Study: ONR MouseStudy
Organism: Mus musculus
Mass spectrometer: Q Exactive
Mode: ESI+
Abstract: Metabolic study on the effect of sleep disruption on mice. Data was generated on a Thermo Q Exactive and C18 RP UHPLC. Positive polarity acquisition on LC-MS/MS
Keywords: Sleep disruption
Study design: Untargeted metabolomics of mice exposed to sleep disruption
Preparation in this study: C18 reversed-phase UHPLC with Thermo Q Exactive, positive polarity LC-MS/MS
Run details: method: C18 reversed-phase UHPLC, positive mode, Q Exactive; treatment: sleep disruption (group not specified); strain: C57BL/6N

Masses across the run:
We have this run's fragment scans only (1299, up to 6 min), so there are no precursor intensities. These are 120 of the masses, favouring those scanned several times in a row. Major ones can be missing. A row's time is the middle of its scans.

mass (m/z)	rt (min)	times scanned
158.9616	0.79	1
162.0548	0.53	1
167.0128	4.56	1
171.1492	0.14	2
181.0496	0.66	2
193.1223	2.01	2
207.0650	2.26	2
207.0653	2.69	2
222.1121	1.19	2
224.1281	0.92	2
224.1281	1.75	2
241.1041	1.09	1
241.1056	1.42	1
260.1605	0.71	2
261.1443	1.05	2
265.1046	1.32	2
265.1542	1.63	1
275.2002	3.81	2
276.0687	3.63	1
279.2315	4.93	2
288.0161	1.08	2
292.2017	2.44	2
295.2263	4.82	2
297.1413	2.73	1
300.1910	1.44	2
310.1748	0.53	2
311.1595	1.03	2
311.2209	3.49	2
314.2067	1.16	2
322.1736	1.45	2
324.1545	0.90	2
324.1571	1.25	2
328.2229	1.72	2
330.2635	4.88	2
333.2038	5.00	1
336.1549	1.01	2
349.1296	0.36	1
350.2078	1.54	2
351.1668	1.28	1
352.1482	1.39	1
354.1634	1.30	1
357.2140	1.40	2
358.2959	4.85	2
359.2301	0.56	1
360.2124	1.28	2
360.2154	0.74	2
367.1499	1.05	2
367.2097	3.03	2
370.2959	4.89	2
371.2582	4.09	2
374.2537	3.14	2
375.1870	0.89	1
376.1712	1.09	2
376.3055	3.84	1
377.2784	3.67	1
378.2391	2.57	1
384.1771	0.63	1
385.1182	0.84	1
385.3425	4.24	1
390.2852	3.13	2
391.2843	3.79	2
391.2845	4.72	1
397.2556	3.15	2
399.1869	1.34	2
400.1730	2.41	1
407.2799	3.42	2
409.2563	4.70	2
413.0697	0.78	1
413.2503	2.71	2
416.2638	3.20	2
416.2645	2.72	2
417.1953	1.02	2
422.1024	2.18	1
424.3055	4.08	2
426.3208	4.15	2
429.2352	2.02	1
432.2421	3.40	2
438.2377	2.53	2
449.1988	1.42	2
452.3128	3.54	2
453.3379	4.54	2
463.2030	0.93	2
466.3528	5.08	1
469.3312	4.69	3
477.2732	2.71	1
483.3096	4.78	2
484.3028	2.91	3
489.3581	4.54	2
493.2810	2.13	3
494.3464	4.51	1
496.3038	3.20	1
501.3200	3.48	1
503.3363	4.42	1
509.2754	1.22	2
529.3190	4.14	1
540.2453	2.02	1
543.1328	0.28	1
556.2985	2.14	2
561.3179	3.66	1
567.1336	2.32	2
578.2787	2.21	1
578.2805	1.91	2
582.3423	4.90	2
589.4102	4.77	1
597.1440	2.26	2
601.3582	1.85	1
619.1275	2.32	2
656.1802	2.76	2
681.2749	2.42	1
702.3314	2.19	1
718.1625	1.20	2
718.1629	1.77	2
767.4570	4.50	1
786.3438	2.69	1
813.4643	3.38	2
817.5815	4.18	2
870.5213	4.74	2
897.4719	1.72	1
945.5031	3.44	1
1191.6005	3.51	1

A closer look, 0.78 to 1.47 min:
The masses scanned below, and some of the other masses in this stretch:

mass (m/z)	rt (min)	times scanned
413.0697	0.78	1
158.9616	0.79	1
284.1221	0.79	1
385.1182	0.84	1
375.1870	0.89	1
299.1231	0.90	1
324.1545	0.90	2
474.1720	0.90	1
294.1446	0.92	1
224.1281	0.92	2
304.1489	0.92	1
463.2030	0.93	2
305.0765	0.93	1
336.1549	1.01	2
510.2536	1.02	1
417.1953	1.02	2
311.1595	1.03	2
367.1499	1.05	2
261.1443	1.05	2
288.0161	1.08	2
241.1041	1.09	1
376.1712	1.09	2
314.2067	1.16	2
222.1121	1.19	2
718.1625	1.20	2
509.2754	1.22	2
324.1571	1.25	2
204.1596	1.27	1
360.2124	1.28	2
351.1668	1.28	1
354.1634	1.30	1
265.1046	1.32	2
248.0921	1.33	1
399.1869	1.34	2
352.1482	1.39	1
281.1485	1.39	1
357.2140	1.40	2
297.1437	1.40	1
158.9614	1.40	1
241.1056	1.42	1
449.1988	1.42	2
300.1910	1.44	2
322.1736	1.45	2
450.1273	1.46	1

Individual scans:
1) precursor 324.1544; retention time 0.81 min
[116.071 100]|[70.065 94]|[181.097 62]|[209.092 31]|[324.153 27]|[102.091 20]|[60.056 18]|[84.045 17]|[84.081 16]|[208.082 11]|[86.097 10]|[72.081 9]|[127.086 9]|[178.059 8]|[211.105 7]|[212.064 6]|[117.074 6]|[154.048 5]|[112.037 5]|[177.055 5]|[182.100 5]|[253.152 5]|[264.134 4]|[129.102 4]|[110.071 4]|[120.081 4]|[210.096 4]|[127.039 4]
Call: C15H22N3O5+; most likely C15H21N3O5 as [M+H]+. No structure assigned.
Peak formulas, by exact mass: 70.065 C4H8N+; 72.081 C4H10N+; 84.045 C4H6NO+; 84.081 C5H10N+; 86.097 C5H12N+; 102.091 C5H12NO+; 110.071 C5H8N3+; 116.071 C5H10NO2+; 127.086 C6H11N2O+; 129.102 C6H13N2O+; 177.055 C10H9O3+; 181.097 C9H13N2O2+; 209.092 C10H13N2O3+; 264.134 C13H18N3O3+; 324.153 C15H22N3O5+ precursor
Structure candidates, most likely first: O=C1CCC(C(=O)N2CCCC2C(=O)N2CCCC2C(=O)O)N1 as [M+H]+ (in silico), p=23%; Glu-Pro-Pro, NC(CCC(=O)O)C(=O)N1CCCC1C(=O)N1CCCC1C(=O)O as [M+H-H2O]+, p=5%; other, p=72%

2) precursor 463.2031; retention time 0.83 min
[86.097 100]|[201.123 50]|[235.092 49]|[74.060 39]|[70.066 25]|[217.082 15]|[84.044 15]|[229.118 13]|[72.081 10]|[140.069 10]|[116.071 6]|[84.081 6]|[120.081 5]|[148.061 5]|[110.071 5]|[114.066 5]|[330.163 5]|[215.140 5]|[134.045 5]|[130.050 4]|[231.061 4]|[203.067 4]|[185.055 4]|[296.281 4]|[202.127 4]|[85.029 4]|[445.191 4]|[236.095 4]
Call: C18H31N4O10+; most likely C18H30N4O10 as [M+H]+. No structure assigned. Likely class: Polypeptides.
Peak formulas, by exact mass: 70.066 C4H8N+; 72.081 C4H10N+; 74.060 C3H8NO+; 84.044 C4H6NO+; 84.081 C5H10N+; 86.097 C5H12N+; 110.071 C5H8N3+; 114.066 C4H8N3O+; 116.071 C5H10NO2+; 120.081 C8H10N+; 130.050 C5H8NO3+; 134.045 C4H8NO4+; 140.069 C5H8N4O+•; 148.061 C5H10NO4+; 185.055 C7H9N2O4+; 201.123 C9H17N2O3+; 203.067 C7H11N2O5+; 215.140 C10H19N2O3+; 217.082 C8H13N2O5+; 229.118 C10H17N2O4+; 231.061 C8H11N2O6+; 235.092 C8H15N2O6+
Structure candidates for C18H30N4O10 [M+H]+, most likely first: Asp-Leu-Thr-Asp, CC(C)CC(NC(=O)C(N)CC(=O)O)C(=O)NC(C(=O)NC(CC(=O)O)C(=O)O)C(C)O, p=19%; CC(C)CC(N)C(=O)NC(CC(=O)O)C(=O)NC(C(=O)NC(CC(=O)O)C(=O)O)C(C)O (in silico), p=4%; other, p=77%

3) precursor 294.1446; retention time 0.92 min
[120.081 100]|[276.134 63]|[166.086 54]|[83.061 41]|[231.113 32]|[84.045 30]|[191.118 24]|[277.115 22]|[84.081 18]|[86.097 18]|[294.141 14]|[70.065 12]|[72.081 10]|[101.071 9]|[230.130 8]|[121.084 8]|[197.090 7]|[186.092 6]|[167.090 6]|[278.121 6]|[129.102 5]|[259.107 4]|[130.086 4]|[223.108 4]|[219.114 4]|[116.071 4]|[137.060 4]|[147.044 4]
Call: The ion is C14H20N3O4+. Likely class: Carboxylic acids and derivatives.
Peak formulas, by exact mass: 70.065 C4H8N+; 72.081 C4H10N+; 83.061 C4H7N2+; 84.045 C4H6NO+; 84.081 C5H10N+; 86.097 C5H12N+; 101.071 C4H9N2O+; 120.081 C8H10N+; 129.102 C6H13N2O+; 130.086 C6H12NO2+; 166.086 C9H12NO2+; 186.092 C12H12NO+; 191.118 C11H15N2O+; 219.114 C12H15N2O2+; 223.108 C11H15N2O3+; 230.130 C13H16N3O+; 231.113 C13H15N2O2+; 259.107 C14H15N2O3+; 276.134 C14H18N3O3+

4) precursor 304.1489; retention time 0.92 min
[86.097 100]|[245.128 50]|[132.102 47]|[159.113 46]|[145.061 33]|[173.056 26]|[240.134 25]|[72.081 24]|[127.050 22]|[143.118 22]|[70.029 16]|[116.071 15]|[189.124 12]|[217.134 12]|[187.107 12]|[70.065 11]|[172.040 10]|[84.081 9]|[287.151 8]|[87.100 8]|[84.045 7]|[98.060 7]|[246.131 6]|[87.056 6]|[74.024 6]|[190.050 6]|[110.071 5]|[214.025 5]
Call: C12H22N3O6+; most likely C12H21N3O6 as [M+H]+. No structure assigned. Likely class: Polypeptides.
Peak formulas, by exact mass: 70.029 C3H4NO+; 70.065 C4H8N+; 72.081 C4H10N+; 74.024 C2H4NO2+; 84.045 C4H6NO+; 84.081 C5H10N+; 86.097 C5H12N+; 87.056 C3H7N2O+; 98.060 C5H8NO+; 110.071 C5H8N3+; 116.071 C5H10NO2+; 127.050 C5H7N2O2+; 132.102 C6H14NO2+; 143.118 C7H15N2O+; 145.061 C5H9N2O3+; 159.113 C7H15N2O2+; 172.040 C10H6NO2+; 173.056 C6H9N2O4+; 187.107 C8H15N2O3+; 189.124 C8H17N2O3+; 190.050 C10H8NO3+; 240.134 C11H18N3O3+
Structure candidates for C12H21N3O6 [M+H]+, most likely first: Asp-Gly-Leu, CC(C)CC(NC(=O)CNC(=O)C(N)CC(=O)O)C(=O)O, p=14%; Asp-Gly-Ile, CCC(C)C(NC(=O)CNC(=O)C(N)CC(=O)O)C(=O)O, p=8%; other, p=78%

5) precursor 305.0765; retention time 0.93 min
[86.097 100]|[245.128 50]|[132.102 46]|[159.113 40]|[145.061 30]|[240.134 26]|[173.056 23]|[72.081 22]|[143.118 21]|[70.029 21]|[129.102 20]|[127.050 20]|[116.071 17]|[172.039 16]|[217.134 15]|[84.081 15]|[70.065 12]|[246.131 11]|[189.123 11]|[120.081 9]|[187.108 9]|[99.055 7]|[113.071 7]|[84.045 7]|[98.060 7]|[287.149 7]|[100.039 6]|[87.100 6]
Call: Tentative composition C14H13N2O6+. This scan alone may not settle the call.

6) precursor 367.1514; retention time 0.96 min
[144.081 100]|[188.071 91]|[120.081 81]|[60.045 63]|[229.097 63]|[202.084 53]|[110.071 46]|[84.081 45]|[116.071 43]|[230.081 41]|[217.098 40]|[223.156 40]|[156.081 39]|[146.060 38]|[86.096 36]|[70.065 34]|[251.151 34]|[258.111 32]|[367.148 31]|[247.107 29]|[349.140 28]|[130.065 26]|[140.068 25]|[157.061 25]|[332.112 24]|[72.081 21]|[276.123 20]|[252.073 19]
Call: Tentative composition C17H23N2O7+. This scan alone may not settle the call.
Peak formulas, by exact mass: 60.045 C2H6NO+; 70.065 C4H8N+; 72.081 C4H10N+; 84.081 C5H10N+; 86.096 C5H12N+; 116.071 C5H10NO2+; 120.081 C8H10N+; 130.065 C9H8N+; 144.081 C10H10N+; 146.060 C9H8NO+; 156.081 C11H10N+; 157.061 C6H9N2O3+; 188.071 C11H10NO2+; 217.098 C12H13N2O2+; 223.156 C13H21NO2+•; 229.097 C13H13N2O2+; 230.081 C13H12NO3+; 247.107 C13H15N2O3+; 251.151 C14H21NO3+•; 258.111 C15H16NO3+; 276.123 C15H18NO4+; 332.112 C17H18NO6+; 349.140 C17H21N2O6+; 367.148 C17H23N2O7+ precursor
Structure candidates for C17H22N2O7 [M+H]+, most likely first: Tryptophan 2-C-mannoside, NC(Cc1c(C2OC(CO)C(O)C(O)C2O)[nH]c2ccccc12)C(=O)O, p=13%; O=C(O)C1Cc2c([nH]c3ccccc23)C(C(O)C(O)C(O)C(O)CO)N1, p=5%; other, p=82%

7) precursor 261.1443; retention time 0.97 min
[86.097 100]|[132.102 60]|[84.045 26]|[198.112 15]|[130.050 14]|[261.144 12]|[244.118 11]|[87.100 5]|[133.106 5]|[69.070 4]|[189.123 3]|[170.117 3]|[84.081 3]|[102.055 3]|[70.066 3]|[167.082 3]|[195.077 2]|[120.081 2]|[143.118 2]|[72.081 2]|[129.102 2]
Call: [M+H]+ of gamma-Glutamylleucine (C11H20N2O5); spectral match. O=C(O)C(CC(C)C)N=C(O)CCC(N)C(=O)O Regioisomers cannot be ruled out by MS2. (Organic acids and derivatives > Carboxylic acids and derivatives).
Peak formulas, by exact mass: 84.045 C4H6NO+; 86.097 C5H12N+; 102.055 C4H8NO2+; 130.050 C5H8NO3+; 132.102 C6H14NO2+; 170.117 C9H16NO2+; 198.112 C10H16NO3+; 244.118 C11H18NO5+; 261.144 C11H21N2O5+ precursor

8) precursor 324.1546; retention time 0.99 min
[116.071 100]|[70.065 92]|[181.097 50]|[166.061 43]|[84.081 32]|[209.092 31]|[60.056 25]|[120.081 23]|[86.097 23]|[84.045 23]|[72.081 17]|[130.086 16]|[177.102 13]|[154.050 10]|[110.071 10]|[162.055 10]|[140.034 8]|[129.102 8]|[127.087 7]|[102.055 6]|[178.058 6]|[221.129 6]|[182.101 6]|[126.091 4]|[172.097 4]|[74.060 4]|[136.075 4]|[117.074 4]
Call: C15H22N3O5+; most likely C15H21N3O5 as [M+H]+. No structure assigned.
Peak formulas, by exact mass: 70.065 C4H8N+; 72.081 C4H10N+; 84.045 C4H6NO+; 84.081 C5H10N+; 86.097 C5H12N+; 102.055 C4H8NO2+; 110.071 C5H8N3+; 116.071 C5H10NO2+; 120.081 C8H10N+; 127.087 C6H11N2O+; 129.102 C6H13N2O+; 130.086 C6H12NO2+; 140.034 C6H6NO3+; 154.050 C7H8NO3+; 162.055 C9H8NO2+; 166.061 C7H8N3O2+; 177.102 C10H13N2O+; 181.097 C9H13N2O2+; 209.092 C10H13N2O3+; 221.129 C12H17N2O2+
Structure candidates, most likely first: O=C1CCC(C(=O)N2CCCC2C(=O)N2CCCC2C(=O)O)N1 as [M+H]+ (in silico), p=23%; Glu-Pro-Pro, NC(CCC(=O)O)C(=O)N1CCCC1C(=O)N1CCCC1C(=O)O as [M+H-H2O]+, p=5%; other, p=72%

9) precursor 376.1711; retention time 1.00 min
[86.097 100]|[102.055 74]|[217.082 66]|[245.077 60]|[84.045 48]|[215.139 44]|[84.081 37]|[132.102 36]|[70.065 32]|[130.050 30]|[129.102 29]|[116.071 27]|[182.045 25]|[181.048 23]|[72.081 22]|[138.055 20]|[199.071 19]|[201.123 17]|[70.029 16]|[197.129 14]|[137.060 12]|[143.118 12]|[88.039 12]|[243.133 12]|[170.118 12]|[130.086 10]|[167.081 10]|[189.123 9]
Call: C15H26N3O8+; most likely C15H25N3O8 as [M+H]+. No structure assigned.
Peak formulas, by exact mass: 70.029 C3H4NO+; 70.065 C4H8N+; 72.081 C4H10N+; 84.045 C4H6NO+; 84.081 C5H10N+; 86.097 C5H12N+; 88.039 C3H6NO2+; 102.055 C4H8NO2+; 116.071 C5H10NO2+; 129.102 C6H13N2O+; 130.050 C5H8NO3+; 130.086 C6H12NO2+; 132.102 C6H14NO2+; 137.060 C8H9O2+; 138.055 C7H8NO2+; 143.118 C7H15N2O+; 167.081 C8H11N2O2+; 170.118 C9H16NO2+; 181.048 C7H7N3O3+•; 182.045 C8H8NO4+; 189.123 C8H17N2O3+; 197.129 C10H17N2O2+; 199.071 C8H11N2O4+; 201.123 C9H17N2O3+; 215.139 C10H19N2O3+; 217.082 C8H13N2O5+; 243.133 C11H19N2O4+; 245.077 C9H13N2O6+
Structure candidates for C15H25N3O8 [M+H]+, most likely first: Asp-Glu-Ile, CCC(C)C(NC(=O)C(CCC(=O)O)NC(=O)C(N)CC(=O)O)C(=O)O, p=9%; Asp-Glu-Leu, CC(C)CC(NC(=O)C(CCC(=O)O)NC(=O)C(N)CC(=O)O)C(=O)O, p=8%; other, p=83%

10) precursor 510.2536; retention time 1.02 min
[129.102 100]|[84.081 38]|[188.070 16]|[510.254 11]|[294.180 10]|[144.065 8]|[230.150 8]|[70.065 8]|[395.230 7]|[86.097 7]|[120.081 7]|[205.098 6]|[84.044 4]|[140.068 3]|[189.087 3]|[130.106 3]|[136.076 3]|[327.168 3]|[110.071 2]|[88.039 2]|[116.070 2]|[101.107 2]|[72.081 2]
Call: By mass alone: 144.065 C6H10NO3+, 120.081 C8H10N+, 86.097 C5H12N+, 84.081 C5H10N+, 70.065 C4H8N+. Often a marker: 84.081 (lysine or pipecolate immonium); isomers are possible.

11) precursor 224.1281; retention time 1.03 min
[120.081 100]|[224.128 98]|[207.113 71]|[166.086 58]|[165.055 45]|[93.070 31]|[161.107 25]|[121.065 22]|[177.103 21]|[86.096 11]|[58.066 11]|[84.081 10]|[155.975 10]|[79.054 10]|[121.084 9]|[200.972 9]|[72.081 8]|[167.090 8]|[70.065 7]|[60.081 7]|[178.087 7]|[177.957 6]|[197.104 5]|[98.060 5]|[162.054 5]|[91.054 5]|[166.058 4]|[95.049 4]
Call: The ion is C12H18NO3+. This scan alone may not settle the call.
Peak formulas, by exact mass: 58.066 C3H8N+; 60.081 C3H10N+; 70.065 C4H8N+; 72.081 C4H10N+; 79.054 C6H7+; 84.081 C5H10N+; 86.096 C5H12N+; 91.054 C7H7+; 93.070 C7H9+; 95.049 C6H7O+; 98.060 C5H8NO+; 120.081 C8H10N+; 121.065 C8H9O+; 162.054 C9H8NO2+; 165.055 C9H9O3+; 166.086 C9H12NO2+; 178.087 C10H12NO2+; 224.128 C12H18NO3+ precursor

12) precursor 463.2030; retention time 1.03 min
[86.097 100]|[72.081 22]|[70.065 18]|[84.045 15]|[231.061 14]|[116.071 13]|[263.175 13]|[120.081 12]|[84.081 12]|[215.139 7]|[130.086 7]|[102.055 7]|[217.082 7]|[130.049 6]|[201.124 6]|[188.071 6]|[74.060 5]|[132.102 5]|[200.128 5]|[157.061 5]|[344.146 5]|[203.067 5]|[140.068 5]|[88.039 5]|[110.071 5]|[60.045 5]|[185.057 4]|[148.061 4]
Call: Tentative composition C18H31N4O10+.
Peak formulas, by exact mass: 60.045 C2H6NO+; 70.065 C4H8N+; 72.081 C4H10N+; 74.060 C3H8NO+; 84.045 C4H6NO+; 84.081 C5H10N+; 86.097 C5H12N+; 88.039 C3H6NO2+; 102.055 C4H8NO2+; 110.071 C5H8N3+; 116.071 C5H10NO2+; 120.081 C8H10N+; 130.049 C5H8NO3+; 130.086 C6H12NO2+; 132.102 C6H14NO2+; 148.061 C5H10NO4+; 157.061 C6H9N2O3+; 188.071 C11H10NO2+; 200.128 C10H18NO3+; 201.124 C9H17N2O3+; 203.067 C7H11N2O5+; 215.139 C10H19N2O3+; 217.082 C8H13N2O5+; 231.061 C8H11N2O6+; 263.175 C15H23N2O2+; 344.146 C14H22N3O7+

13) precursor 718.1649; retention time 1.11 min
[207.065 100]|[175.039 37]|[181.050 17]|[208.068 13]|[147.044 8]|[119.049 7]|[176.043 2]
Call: No annotation.

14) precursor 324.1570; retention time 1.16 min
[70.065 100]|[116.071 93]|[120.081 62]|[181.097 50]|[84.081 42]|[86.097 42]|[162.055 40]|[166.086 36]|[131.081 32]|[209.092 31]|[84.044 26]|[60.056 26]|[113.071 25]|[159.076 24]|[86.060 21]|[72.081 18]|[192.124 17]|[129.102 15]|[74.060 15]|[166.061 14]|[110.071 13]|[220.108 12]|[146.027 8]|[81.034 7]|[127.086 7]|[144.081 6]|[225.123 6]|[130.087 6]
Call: C15H22N3O5+; most likely C15H21N3O5 as [M+H]+. No structure assigned. This scan alone may not settle the call.
Peak formulas, by exact mass: 70.065 C4H8N+; 72.081 C4H10N+; 74.060 C3H8NO+; 81.034 C5H5O+; 84.044 C4H6NO+; 84.081 C5H10N+; 86.060 C4H8NO+; 86.097 C5H12N+; 110.071 C5H8N3+; 113.071 C5H9N2O+; 116.071 C5H10NO2+; 120.081 C8H10N+; 127.086 C6H11N2O+; 129.102 C6H13N2O+; 130.087 C6H12NO2+; 131.081 C5H11N2O2+; 144.081 C10H10N+; 159.076 C6H11N2O3+; 162.055 C9H8NO2+; 166.061 C7H8N3O2+; 166.086 C9H12NO2+; 181.097 C9H13N2O2+; 209.092 C10H13N2O3+; 220.108 C11H14N3O2+; 225.123 C11H17N2O3+

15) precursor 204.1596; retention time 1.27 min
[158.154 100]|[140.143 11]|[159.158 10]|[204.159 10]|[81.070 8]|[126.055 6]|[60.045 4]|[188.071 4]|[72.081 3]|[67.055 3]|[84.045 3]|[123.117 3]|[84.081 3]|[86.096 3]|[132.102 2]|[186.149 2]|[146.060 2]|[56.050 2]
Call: Level 3: related to the [M+H]+ ion of a known compound, CC(C)CC(NCC(O)C(O)CO)C(=O)O, with -O2 (-31.9898 Da). (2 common, 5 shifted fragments) Formula C10H21NO3, [M+H]+. Likely change: two oxygens fewer. The formula is firmer than the structure.
Peak formulas, by exact mass: 56.050 C3H6N+; 72.081 C4H10N+; 86.096 C5H12N+; 132.102 C6H14NO2+; 140.143 C9H18N+; 158.154 C9H20NO+; 186.149 C10H20NO2+; 204.159 C10H22NO3+ precursor

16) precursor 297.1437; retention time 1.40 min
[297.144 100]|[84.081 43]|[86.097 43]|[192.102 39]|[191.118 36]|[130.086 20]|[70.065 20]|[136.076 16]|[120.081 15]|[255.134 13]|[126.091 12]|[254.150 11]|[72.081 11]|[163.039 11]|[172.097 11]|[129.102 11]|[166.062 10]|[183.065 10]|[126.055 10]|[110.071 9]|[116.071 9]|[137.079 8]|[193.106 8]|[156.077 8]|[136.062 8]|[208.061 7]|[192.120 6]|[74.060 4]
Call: Tentative composition C14H21N2O5+. This scan alone may not settle the call.
Peak formulas, by exact mass: 70.065 C4H8N+; 72.081 C4H10N+; 74.060 C3H8NO+; 84.081 C5H10N+; 86.097 C5H12N+; 116.071 C5H10NO2+; 120.081 C8H10N+; 126.055 C6H8NO2+; 126.091 C7H12NO+; 129.102 C6H13N2O+; 130.086 C6H12NO2+; 136.062 C7H8N2O+•; 136.076 C8H10NO+; 163.039 C9H7O3+; 166.062 C9H10O3+•; 172.097 C8H14NO3+; 183.065 C9H11O4+; 191.118 C11H15N2O+; 192.102 C11H14NO2+; 208.061 C10H10NO4+; 255.134 C12H19N2O4+; 297.144 C14H21N2O5+ precursor

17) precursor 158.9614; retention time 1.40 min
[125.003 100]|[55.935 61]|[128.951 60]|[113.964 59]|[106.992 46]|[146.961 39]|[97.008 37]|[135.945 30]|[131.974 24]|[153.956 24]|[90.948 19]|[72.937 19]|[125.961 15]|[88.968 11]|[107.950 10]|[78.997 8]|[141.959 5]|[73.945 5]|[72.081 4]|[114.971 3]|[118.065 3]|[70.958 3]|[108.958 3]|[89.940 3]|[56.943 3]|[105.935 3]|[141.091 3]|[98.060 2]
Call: Likely salt cluster ion.

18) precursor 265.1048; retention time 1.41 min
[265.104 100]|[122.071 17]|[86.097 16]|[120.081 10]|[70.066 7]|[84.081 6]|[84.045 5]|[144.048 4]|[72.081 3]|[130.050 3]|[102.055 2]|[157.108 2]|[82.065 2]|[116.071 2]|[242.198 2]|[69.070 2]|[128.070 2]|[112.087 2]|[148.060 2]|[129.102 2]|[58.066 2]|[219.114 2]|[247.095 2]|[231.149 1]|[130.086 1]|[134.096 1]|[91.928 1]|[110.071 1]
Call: Candidate ion formulas, none certain: C10H13N6O3+, score 0.55. If right, neutral C10H12N6O3, [M+H]+. Assuming C10H13N6O3+: fragment formulas: 247.095 C10H11N6O2+, 130.050 C5H8NO3+, 128.070 C6H10NO2+, 122.071 C6H8N3+, 116.071 C5H10NO2+, 112.087 C5H10N3+, 102.055 C4H8NO2+, 84.081 C5H10N+, 84.045 C4H6NO+, 82.065 C5H8N+, 72.081 C4H10N+, 70.066 C4H8N+, 69.070 C5H9+, 58.066 C3H8N+.

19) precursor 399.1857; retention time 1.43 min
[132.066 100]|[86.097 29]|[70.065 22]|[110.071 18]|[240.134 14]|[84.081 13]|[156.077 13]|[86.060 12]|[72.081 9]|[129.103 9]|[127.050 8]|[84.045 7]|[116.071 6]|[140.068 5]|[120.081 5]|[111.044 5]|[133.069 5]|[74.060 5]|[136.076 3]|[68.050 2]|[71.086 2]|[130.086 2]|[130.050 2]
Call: Tentative composition C17H27N4O7+.
Peak formulas, by exact mass: 70.065 C4H8N+; 72.081 C4H10N+; 74.060 C3H8NO+; 84.045 C4H6NO+; 84.081 C5H10N+; 86.060 C4H8NO+; 86.097 C5H12N+; 110.071 C5H8N3+; 111.044 C6H7O2+; 116.071 C5H10NO2+; 120.081 C8H10N+; 127.050 C5H7N2O2+; 129.103 C6H13N2O+; 132.066 C5H10NO3+; 156.077 C6H10N3O2+; 240.134 C11H18N3O3+

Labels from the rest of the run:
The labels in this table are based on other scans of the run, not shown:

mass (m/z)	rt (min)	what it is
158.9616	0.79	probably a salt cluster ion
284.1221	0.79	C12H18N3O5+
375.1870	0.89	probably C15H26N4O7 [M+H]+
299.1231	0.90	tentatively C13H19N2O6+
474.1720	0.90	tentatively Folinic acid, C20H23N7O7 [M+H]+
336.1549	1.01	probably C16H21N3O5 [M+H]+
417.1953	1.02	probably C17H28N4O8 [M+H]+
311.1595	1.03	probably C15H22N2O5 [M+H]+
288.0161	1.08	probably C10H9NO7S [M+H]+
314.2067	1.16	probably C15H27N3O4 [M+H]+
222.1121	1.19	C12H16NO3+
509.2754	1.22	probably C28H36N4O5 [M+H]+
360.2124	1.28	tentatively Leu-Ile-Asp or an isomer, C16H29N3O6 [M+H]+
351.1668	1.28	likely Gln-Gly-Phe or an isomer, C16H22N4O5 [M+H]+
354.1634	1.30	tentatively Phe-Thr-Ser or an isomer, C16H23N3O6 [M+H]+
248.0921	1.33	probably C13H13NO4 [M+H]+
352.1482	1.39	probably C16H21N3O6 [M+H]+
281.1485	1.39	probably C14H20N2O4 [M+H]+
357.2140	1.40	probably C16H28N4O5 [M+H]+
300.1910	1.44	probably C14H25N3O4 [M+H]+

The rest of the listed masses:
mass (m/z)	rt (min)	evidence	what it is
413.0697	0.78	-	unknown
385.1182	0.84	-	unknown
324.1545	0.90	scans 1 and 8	probably C15H21N3O5 [M+H]+
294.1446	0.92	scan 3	C14H20N3O4+
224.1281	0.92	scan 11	probably C12H18NO3+
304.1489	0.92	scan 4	probably C12H21N3O6 [M+H]+
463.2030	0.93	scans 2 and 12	probably C18H30N4O10 [M+H]+
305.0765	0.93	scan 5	tentatively C14H13N2O6+
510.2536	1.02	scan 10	unknown
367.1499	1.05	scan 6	tentatively C17H23N2O7+
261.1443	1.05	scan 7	putatively gamma-Glutamylleucine or an isomer, C11H20N2O5 [M+H]+
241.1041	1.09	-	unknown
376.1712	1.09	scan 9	probably C15H25N3O8 [M+H]+
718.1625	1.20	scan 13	unknown
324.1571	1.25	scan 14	probably C15H21N3O5 [M+H]+
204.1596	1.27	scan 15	probably C10H21NO3 [M+H]+
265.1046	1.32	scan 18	unknown
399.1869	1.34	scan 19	tentatively C17H27N4O7+
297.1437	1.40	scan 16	tentatively C14H21N2O5+
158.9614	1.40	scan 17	probably a salt cluster ion
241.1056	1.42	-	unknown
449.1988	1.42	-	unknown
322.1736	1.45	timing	probably [M+Na]+ of the molecule that gives 300.1910 (C14H25N3O4)
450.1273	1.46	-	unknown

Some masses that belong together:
- At 1.44 min, 2 masses probably come from one molecule, C14H25N3O4: 300.1910 [M+H]+ and 322.1736 [M+Na]+.